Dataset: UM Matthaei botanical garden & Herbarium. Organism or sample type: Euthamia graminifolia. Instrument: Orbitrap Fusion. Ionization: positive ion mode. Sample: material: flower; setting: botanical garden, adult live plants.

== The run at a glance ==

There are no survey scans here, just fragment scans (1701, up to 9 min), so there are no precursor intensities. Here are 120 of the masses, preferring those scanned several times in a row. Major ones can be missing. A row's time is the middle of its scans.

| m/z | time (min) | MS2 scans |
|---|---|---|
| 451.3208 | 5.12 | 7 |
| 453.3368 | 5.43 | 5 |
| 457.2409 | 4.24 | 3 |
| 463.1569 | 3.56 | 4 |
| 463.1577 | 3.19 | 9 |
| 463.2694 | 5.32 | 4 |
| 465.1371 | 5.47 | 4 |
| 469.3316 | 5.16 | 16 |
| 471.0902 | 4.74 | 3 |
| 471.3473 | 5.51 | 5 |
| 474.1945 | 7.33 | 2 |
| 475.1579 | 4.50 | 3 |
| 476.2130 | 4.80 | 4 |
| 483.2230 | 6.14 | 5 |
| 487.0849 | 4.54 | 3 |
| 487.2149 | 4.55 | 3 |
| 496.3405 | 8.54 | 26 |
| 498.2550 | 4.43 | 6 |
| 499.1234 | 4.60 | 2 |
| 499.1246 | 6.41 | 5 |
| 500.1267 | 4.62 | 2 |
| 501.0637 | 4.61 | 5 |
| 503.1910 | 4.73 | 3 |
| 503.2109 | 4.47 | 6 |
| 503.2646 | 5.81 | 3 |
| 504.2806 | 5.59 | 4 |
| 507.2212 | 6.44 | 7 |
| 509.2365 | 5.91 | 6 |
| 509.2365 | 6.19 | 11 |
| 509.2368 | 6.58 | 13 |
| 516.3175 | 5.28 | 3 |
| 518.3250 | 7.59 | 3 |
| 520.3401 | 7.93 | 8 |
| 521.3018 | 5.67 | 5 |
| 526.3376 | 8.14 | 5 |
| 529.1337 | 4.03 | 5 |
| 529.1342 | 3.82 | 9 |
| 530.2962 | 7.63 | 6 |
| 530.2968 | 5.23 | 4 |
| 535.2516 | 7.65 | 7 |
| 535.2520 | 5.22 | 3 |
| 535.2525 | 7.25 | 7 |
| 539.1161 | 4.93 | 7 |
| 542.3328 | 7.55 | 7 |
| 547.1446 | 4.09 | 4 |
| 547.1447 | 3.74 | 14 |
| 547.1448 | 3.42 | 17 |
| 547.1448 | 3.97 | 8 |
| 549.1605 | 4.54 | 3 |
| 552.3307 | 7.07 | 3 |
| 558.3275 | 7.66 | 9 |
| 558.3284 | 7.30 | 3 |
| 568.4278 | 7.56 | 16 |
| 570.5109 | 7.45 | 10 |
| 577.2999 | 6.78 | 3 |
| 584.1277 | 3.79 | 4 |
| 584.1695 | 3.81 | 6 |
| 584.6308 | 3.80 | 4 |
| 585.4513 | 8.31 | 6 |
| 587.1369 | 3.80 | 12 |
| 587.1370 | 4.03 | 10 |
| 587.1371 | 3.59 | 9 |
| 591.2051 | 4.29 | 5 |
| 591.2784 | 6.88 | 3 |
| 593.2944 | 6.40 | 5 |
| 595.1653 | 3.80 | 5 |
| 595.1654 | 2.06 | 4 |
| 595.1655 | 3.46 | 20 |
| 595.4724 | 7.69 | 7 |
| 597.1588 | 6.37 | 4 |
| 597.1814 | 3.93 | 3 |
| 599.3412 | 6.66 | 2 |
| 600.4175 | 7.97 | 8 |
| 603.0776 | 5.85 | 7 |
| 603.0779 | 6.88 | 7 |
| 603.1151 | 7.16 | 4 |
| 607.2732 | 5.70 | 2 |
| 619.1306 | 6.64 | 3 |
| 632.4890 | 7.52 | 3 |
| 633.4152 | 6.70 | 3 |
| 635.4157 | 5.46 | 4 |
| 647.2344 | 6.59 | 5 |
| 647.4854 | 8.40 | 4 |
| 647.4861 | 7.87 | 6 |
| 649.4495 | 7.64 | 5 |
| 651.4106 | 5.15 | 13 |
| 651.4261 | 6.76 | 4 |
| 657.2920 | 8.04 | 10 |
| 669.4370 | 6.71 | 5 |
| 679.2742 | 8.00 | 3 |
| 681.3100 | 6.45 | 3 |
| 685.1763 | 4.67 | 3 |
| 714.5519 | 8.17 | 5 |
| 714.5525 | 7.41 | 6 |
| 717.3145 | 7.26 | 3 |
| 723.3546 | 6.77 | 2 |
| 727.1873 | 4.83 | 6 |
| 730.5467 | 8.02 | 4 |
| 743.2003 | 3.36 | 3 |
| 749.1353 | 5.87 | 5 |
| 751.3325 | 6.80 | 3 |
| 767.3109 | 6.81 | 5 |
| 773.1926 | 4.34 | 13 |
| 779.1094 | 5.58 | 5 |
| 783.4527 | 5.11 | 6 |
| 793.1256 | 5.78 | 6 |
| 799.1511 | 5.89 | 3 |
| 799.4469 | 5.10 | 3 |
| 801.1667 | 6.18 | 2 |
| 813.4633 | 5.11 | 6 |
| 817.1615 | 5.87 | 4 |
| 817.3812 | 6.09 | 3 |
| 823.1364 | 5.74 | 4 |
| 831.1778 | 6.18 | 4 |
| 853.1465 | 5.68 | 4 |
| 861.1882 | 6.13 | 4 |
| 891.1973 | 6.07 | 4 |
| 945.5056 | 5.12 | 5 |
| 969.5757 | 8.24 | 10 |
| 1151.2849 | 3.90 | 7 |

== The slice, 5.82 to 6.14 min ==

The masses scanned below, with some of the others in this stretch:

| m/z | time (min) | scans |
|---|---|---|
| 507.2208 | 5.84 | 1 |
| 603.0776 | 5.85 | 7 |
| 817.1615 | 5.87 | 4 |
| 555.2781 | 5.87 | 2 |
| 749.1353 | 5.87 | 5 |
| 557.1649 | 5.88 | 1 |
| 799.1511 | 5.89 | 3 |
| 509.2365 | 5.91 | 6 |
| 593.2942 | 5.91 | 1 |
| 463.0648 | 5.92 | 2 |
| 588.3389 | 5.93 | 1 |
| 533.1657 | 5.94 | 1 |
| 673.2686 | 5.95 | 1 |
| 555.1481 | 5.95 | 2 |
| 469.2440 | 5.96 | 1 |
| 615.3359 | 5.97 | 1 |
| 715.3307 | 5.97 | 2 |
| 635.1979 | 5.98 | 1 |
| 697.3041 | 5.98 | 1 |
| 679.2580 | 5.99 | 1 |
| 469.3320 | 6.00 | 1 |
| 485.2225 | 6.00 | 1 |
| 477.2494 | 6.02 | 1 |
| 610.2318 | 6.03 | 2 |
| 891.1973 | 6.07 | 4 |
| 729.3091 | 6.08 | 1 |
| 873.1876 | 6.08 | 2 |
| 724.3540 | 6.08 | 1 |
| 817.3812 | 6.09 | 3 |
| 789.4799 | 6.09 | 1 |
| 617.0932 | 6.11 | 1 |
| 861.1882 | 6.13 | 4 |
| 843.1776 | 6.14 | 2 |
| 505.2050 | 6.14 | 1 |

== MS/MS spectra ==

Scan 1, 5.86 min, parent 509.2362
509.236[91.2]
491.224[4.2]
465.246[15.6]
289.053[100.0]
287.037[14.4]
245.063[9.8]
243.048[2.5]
C24H38NaO10+; most likely C24H38O10 as [M+Na]+. No structure assigned.
Annotated peaks:
245.063 C8H14NaO7+
287.037 C9H12NaO9+
289.053 C9H14NaO9+
465.246 C23H38NaO8+ loss of CO2
491.224 C24H36NaO9+ loss of H2O
509.236 C24H38NaO10+ precursor

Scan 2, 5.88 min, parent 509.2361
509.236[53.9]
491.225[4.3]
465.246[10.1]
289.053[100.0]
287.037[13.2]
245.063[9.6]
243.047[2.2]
C24H38NaO10+; most likely C24H38O10 as [M+Na]+. No structure assigned.
Annotated peaks:
245.063 C8H14NaO7+
287.037 C9H12NaO9+
289.053 C9H14NaO9+
465.246 C23H38NaO8+ loss of CO2
491.225 C24H36NaO9+ loss of H2O
509.236 C24H38NaO10+ precursor

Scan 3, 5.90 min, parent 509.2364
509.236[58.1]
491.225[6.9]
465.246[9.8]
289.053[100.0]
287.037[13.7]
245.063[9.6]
C24H38NaO10+; most likely C24H38O10 as [M+Na]+. No structure assigned.
Annotated peaks:
245.063 C8H14NaO7+
287.037 C9H12NaO9+
289.053 C9H14NaO9+
465.246 C23H38NaO8+ loss of CO2
491.225 C24H36NaO9+ loss of H2O
509.236 C24H38NaO10+ precursor

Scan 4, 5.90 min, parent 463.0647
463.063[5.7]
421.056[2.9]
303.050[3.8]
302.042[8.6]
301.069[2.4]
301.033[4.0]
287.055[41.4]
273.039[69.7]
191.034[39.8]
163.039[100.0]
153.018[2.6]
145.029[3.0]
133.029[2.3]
Formula candidates: C22H16NaO10+, score 0.48; C19H20KO11+, score 0.10. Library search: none.

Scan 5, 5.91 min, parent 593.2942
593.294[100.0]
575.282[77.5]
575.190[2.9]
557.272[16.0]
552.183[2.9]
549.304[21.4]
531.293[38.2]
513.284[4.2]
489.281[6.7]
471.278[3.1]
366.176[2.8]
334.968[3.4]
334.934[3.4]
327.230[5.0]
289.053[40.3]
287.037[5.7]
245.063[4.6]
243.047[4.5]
C29H46NaO11+; most likely C29H46O11 as [M+Na]+. No structure assigned.
Annotated peaks:
243.047 C8H12NaO7+
245.063 C8H14NaO7+
287.037 C9H12NaO9+
289.053 C9H14NaO9+
327.230 C20H32NaO2+
489.281 C26H42NaO7+
513.284 C28H42NaO7+ loss of CH4O4
531.293 C28H44NaO8+ loss of CH2O3
549.304 C28H46NaO9+ loss of CO2
575.282 C29H44NaO10+ loss of H2O
593.294 C29H46NaO11+ precursor

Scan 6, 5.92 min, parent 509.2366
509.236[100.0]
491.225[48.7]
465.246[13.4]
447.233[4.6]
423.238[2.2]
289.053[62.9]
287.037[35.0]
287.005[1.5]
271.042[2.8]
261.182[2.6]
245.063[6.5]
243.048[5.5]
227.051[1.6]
C24H38NaO10+; most likely C24H38O10 as [M+Na]+. No structure assigned.
Annotated peaks:
243.048 C8H12NaO7+
245.063 C8H14NaO7+
261.182 C15H26NaO2+
271.042 C9H12NaO8+
287.037 C9H12NaO9+
289.053 C9H14NaO9+
465.246 C23H38NaO8+ loss of CO2
491.225 C24H36NaO9+ loss of H2O
509.236 C24H38NaO10+ precursor

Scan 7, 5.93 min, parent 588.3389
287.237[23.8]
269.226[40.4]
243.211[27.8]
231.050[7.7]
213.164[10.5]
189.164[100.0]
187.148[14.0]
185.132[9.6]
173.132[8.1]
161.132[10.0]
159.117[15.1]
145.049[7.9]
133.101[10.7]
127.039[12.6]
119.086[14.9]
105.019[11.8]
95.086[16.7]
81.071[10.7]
Comes out with scan 5, and together they fit one molecule, C29H46O11, as [M+Na]+ there and [M+NH4]+ here. [M+NH4]+ of C29H46O11; probably C=C1C(OC2OC(CO)C(O)C(O)C2O)CC2C(C)(C)C(O)CCC2(C)C1CCC(C)=CCOC(=O)CC(=O)O or a near isomer.
Structure candidates for C29H46O11 [M+NH4]+, most likely first:
C=C1C(OC2OC(CO)C(O)C(O)C2O)CC2C(C)(C)C(O)CCC2(C)C1CCC(C)=CCOC(=O)CC(=O)O (0.13)
C=C1C(OC2OC(COC(=O)CC(=O)O)C(O)C(O)C2O)CC2C(C)(C)C(O)CCC2(C)C1CCC(C)=CCO (0.04)
none of these (0.83)
Annotated peaks:
81.071 C6H9+
95.086 C7H11+
105.019 C3H5O4+
119.086 C9H11+
127.039 C6H7O3+
133.101 C10H13+
145.049 C6H9O4+
159.117 C12H15+
161.132 C12H17+
173.132 C13H17+
185.132 C14H17+
187.148 C14H19+
189.164 C14H21+
213.164 C16H21+
231.050 C9H11O7+
243.211 C18H27+
269.226 C20H29+
287.237 C20H31O+

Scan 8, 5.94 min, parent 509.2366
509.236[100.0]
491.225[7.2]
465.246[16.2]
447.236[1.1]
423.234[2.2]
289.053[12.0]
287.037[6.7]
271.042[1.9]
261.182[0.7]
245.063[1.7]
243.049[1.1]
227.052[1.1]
C24H38NaO10+; most likely C24H38O10 as [M+Na]+. No structure assigned.
Annotated peaks:
227.052 C8H12NaO6+
243.049 C8H12NaO7+
245.063 C8H14NaO7+
261.182 C15H26NaO2+
271.042 C9H12NaO8+
287.037 C9H12NaO9+
289.053 C9H14NaO9+
423.234 C21H36NaO7+ loss of C3H2O3
447.236 C23H36NaO7+ loss of CH2O3
465.246 C23H38NaO8+ loss of CO2
491.225 C24H36NaO9+ loss of H2O
509.236 C24H38NaO10+ precursor

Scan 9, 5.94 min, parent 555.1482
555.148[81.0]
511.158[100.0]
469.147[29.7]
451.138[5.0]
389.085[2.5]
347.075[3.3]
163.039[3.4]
C26H28NaO12+; most likely C26H28O12 as [M+Na]+. No structure assigned.
Annotated peaks:
469.147 C23H26NaO9+ loss of C3H2O3
511.158 C25H28NaO10+ loss of CO2
555.148 C26H28NaO12+ precursor

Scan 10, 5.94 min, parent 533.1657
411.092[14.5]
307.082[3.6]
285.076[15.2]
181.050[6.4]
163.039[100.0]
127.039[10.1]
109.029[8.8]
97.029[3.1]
Appears at about the same time as scan 9, and together they fit one molecule, C26H28O12, as [M+Na]+ there and [M+H]+ here. The ion is then C26H29O12+.
Structure candidates for C26H28O12 [M+H]+, most likely first:
O=C(O)CC(=O)OCC1OC(OCCc2ccccc2)C(O)C(O)C1OC(=O)C=Cc1ccc(O)c(O)c1 (in silico) (0.11)
none of these (0.89)
Annotated peaks:
109.029 C6H5O2+
127.039 C6H7O3+
163.039 C9H7O3+
181.050 C9H9O4+
285.076 C16H13O5+
411.092 C18H19O11+

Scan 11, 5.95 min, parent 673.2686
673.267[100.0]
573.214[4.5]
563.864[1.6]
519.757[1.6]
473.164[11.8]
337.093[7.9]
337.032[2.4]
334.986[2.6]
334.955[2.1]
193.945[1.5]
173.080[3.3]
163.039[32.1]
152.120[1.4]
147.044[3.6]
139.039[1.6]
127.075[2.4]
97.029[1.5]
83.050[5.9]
Small ions: 127.075 C7H11O2+, 83.050 C5H7O+. Formula: undetermined. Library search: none.

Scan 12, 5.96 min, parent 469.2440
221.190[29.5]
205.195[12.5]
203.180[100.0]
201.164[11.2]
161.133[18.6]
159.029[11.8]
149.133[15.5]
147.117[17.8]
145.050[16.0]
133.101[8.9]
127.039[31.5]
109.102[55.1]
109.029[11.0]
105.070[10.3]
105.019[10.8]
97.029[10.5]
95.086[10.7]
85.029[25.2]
Composition C24H37O9+; not identified further.
Annotated peaks:
85.029 C4H5O2+
95.086 C7H11+
97.029 C5H5O2+
105.019 C3H5O4+
105.070 C8H9+
109.029 C6H5O2+
109.102 C8H13+
127.039 C6H7O3+
133.101 C10H13+
145.050 C6H9O4+
147.117 C11H15+
149.133 C11H17+
159.029 C6H7O5+
161.133 C12H17+
201.164 C15H21+
203.180 C15H23+
205.195 C15H25+
221.190 C15H25O+

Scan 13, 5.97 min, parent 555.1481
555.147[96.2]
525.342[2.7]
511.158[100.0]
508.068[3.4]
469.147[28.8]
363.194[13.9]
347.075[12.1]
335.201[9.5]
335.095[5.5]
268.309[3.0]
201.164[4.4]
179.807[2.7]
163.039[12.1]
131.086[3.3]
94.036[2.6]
C26H28NaO12+; most likely C26H28O12 as [M+Na]+. No structure assigned.
Annotated peaks:
163.039 C9H7O3+
201.164 C15H21+
335.095 C11H20NaO10+
469.147 C23H26NaO9+ loss of C3H2O3
511.158 C25H28NaO10+ loss of CO2
555.147 C26H28NaO12+ precursor

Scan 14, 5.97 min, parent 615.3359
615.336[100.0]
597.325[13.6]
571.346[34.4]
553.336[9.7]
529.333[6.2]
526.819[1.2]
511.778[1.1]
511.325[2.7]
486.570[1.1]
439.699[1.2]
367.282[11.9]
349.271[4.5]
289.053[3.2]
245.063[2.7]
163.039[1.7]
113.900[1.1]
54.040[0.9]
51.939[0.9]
C29H52NaO12+; most likely C29H52O12 as [M+Na]+. No structure assigned.
Annotated peaks:
163.039 C9H7O3+
245.063 C8H14NaO7+
289.053 C9H14NaO9+
349.271 C20H38NaO3+
367.282 C20H40NaO4+
511.325 C26H48NaO8+
553.336 C28H50NaO9+ loss of CH2O3
571.346 C28H52NaO10+ loss of CO2
597.325 C29H50NaO11+ loss of H2O
615.336 C29H52NaO12+ precursor

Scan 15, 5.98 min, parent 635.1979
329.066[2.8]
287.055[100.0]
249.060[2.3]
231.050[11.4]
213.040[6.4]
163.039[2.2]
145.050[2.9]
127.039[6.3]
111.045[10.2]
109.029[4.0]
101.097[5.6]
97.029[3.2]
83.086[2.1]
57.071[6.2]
Composition C30H35O15+; not identified further.
Annotated peaks:
57.071 C4H9+
101.097 C6H13O+
111.045 C6H7O2+
127.039 C6H7O3+
213.040 C9H9O6+
231.050 C9H11O7+
287.055 C15H11O6+

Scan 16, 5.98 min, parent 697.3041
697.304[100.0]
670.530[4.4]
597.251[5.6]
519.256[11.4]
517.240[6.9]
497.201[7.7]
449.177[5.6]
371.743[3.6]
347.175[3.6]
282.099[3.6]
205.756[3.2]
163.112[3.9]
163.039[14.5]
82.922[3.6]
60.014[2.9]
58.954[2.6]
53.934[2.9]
Mass differences fit C6H12O6 to 517.240. Small ions: 163.112 C11H15O+. Formula: undetermined. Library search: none.

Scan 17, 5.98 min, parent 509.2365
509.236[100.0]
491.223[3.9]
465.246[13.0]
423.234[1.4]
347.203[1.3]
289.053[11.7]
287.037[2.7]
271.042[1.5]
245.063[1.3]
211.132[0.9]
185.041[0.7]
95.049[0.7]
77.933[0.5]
C24H38NaO10+; most likely C24H38O10 as [M+Na]+. No structure assigned.
Annotated peaks:
95.049 C6H7O+
185.041 C6H10NaO5+
211.132 C10H20NaO3+
245.063 C8H14NaO7+
271.042 C9H12NaO8+
287.037 C9H12NaO9+
289.053 C9H14NaO9+
423.234 C21H36NaO7+ loss of C3H2O3
465.246 C23H38NaO8+ loss of CO2
509.236 C24H38NaO10+ precursor

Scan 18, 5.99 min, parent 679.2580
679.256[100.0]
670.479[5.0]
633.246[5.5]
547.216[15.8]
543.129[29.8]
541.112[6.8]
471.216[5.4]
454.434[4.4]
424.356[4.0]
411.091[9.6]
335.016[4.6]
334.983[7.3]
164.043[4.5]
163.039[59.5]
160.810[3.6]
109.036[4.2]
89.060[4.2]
Mass differences fit C5H8O4 to 547.216. Small ions: 89.060 C4H9O2+. Formula: undetermined. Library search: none.

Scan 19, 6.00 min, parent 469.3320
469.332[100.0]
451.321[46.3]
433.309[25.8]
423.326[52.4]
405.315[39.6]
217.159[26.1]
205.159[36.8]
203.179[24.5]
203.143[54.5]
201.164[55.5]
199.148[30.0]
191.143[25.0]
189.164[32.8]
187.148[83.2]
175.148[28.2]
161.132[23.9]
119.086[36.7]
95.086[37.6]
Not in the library, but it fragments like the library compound (C=C(C)C1CCC2(C(=O)O)CCC3(C)C(CCC4C5(C)CCC(=O)C(C)(C)C5C(O)CC43C)C12) offset by -2.0157 = -H2. That gives C30H44O4 ([M+H]+). The scaffold is a hypothesis.
Annotated peaks:
95.086 C7H11+
119.086 C9H11+
161.132 C12H17+
175.148 C13H19+
187.148 C14H19+
189.164 C14H21+
191.143 C13H19O+
199.148 C15H19+
201.164 C15H21+
203.143 C14H19O+
203.179 C15H23+
205.159 C14H21O+
217.159 C15H21O+
405.315 C29H41O+ loss of CH2O2 + H2O
433.309 C30H41O2+ loss of 2 H2O
451.321 C30H43O3+ loss of H2O
469.332 C30H45O4+ precursor

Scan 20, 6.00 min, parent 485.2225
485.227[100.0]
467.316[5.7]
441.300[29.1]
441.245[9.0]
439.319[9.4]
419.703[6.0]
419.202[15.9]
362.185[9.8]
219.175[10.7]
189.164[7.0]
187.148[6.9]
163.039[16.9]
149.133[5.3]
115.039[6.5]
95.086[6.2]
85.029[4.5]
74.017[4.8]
Small ions: 149.133 C11H17+, 115.039 C5H7O3+, 95.086 C7H11+, 85.029 C4H5O2+. Formula: undetermined. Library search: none.

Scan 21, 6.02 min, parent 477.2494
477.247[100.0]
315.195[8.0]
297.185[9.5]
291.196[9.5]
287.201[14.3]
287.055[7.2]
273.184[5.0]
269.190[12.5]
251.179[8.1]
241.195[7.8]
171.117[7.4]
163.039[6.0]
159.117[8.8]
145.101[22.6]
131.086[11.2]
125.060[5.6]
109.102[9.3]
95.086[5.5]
Best ion formula, uncertain: C26H37O8+.
Annotated peaks:
95.086 C7H11+
109.102 C8H13+
125.060 C7H9O2+
131.086 C10H11+
145.101 C11H13+
159.117 C12H15+
163.039 C9H7O3+
171.117 C13H15+
241.195 C18H25+
251.179 C19H23+
269.190 C19H25O+
273.184 C18H25O2+
287.201 C19H27O2+
291.196 C18H27O3+
297.185 C20H25O2+
315.195 C20H27O3+
477.247 C26H37O8+ precursor

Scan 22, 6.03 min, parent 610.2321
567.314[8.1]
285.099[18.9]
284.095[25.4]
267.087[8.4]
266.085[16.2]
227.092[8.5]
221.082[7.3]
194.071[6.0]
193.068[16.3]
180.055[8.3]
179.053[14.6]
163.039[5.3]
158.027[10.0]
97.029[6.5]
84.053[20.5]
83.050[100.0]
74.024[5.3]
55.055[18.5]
Small ions: 97.029 C5H5O2+, 83.050 C5H7O+, 74.024 C2H4NO2+. Formula: undetermined. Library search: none.

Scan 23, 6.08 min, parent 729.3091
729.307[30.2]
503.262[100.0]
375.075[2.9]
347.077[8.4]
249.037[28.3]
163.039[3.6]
Best ion formula, uncertain: C36H50NaO14+.
Annotated peaks:
249.037 C10H10NaO6+
347.077 C17H15O8+
503.262 C26H40NaO8+
729.307 C36H50NaO14+ precursor

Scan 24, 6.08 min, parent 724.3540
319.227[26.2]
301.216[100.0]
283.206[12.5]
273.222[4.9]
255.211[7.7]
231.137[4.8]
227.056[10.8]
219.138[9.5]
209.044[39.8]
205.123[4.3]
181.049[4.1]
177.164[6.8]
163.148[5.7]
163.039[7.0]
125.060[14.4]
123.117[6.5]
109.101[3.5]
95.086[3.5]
Best ion formula, uncertain: C36H54NO14+.
Annotated peaks:
123.117 C9H15+
125.060 C7H9O2+
163.039 C9H7O3+
163.148 C12H19+
177.164 C13H21+
181.049 C9H9O4+
205.123 C13H17O2+
209.044 C10H9O5+
219.138 C14H19O2+
227.056 C10H11O6+
231.137 C15H19O2+
255.211 C19H27+
273.222 C19H29O+
283.206 C20H27O+
301.216 C20H29O2+
319.227 C20H31O3+

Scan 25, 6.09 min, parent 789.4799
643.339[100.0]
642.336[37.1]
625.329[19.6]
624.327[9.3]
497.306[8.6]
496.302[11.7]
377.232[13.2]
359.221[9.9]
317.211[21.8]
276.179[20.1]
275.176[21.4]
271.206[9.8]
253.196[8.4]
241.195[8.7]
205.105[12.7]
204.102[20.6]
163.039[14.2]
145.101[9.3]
Small ions: 145.101 C11H13+. Formula: undetermined. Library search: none.

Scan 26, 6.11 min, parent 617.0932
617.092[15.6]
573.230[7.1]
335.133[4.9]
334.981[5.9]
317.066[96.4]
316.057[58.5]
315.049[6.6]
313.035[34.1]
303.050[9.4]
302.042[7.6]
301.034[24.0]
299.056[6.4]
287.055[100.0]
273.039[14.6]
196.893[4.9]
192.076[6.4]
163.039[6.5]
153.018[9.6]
C31H21O14+; most likely C31H20O14 as [M+H]+. No structure assigned.
Structure candidates for C31H20O14 [M+H]+, most likely first:
O=c1c(O)c(-c2ccc(O)c(OCOc3cc(-c4oc5cc(O)cc(O)c5c(=O)c4O)ccc3O)c2)oc2cc(O)cc(O)c12 (0.18)
COc1cc(-c2oc3cc(O)cc(O)c3c(=O)c2O)ccc1OOc1ccc(-c2oc3cc(O)cc(O)c3c(=O)c2O)cc1O (in silico) (0.04)
none of these (0.78)
Annotated peaks:
153.018 C7H5O4+
163.039 C9H7O3+
273.039 C14H9O6+
287.055 C15H11O6+
299.056 C16H11O6+
301.034 C15H9O7+
303.050 C15H11O7+
313.035 C16H9O7+
315.049 C16H11O7+
316.057 C16H12O7+•
317.066 C16H13O7+
617.092 C31H21O14+ precursor

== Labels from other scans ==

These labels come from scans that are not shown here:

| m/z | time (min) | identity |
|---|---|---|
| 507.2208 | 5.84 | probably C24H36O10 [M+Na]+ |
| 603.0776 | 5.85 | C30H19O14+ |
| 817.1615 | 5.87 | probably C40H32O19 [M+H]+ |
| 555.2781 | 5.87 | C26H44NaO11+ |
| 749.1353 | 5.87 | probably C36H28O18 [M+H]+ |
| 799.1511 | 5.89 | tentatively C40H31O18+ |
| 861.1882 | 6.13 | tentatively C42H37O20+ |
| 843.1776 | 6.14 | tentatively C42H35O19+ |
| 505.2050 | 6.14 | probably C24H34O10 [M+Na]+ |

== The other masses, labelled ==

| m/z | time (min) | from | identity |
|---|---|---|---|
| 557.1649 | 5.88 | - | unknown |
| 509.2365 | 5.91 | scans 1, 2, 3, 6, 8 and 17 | probably C24H38O10 [M+Na]+ |
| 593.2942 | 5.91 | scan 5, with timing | probably [M+Na]+ of the molecule that gives 588.3389 (C29H46O11) |
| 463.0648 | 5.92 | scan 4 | unknown |
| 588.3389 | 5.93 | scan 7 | likely C=C1C(OC2OC(CO)C(O)C(O)C2O)CC2C(C)(C)C(O)CCC2(C)C1CCC(C)=CCOC(=O)CC(=O)O or an isomer, C29H46O11 [M+NH4]+ |
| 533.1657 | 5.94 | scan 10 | probably C26H28O12 [M+H]+ |
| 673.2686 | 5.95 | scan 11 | unknown |
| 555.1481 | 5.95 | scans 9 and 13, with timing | probably [M+Na]+ of the molecule that gives 533.1657 (C26H28O12) |
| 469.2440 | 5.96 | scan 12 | C24H37O9+ |
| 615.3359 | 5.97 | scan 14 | probably C29H52O12 [M+Na]+ |
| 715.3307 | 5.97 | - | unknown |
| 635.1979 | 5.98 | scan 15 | C30H35O15+ |
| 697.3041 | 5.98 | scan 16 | unknown |
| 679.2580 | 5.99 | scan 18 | unknown |
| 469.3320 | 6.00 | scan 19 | probably C30H44O4 [M+H]+ |
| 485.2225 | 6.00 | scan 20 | unknown |
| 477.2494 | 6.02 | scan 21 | tentatively C26H37O8+ |
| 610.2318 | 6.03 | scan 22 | unknown |
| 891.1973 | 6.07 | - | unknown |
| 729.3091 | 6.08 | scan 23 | tentatively C36H50NaO14+ |
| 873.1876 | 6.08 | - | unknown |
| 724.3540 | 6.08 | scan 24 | tentatively C36H54NO14+ |
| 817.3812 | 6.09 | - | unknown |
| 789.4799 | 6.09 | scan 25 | unknown |
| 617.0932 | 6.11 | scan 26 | probably C31H20O14 [M+H]+ |

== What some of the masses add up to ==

- At 5.93 min, 2 masses probably come from one molecule, likely C=C1C(OC2OC(CO)C(O)C(O)C2O)CC2C(C)(C)C(O)CCC2(C)C1CCC(C)=CCOC(=O)CC(=O)O or an isomer (C29H46O11): 588.3389 [M+NH4]+ and 593.2942 [M+Na]+.
- At 5.94 min, 2 masses probably come from one molecule, C26H28O12: 533.1657 [M+H]+ and 555.1481 [M+Na]+.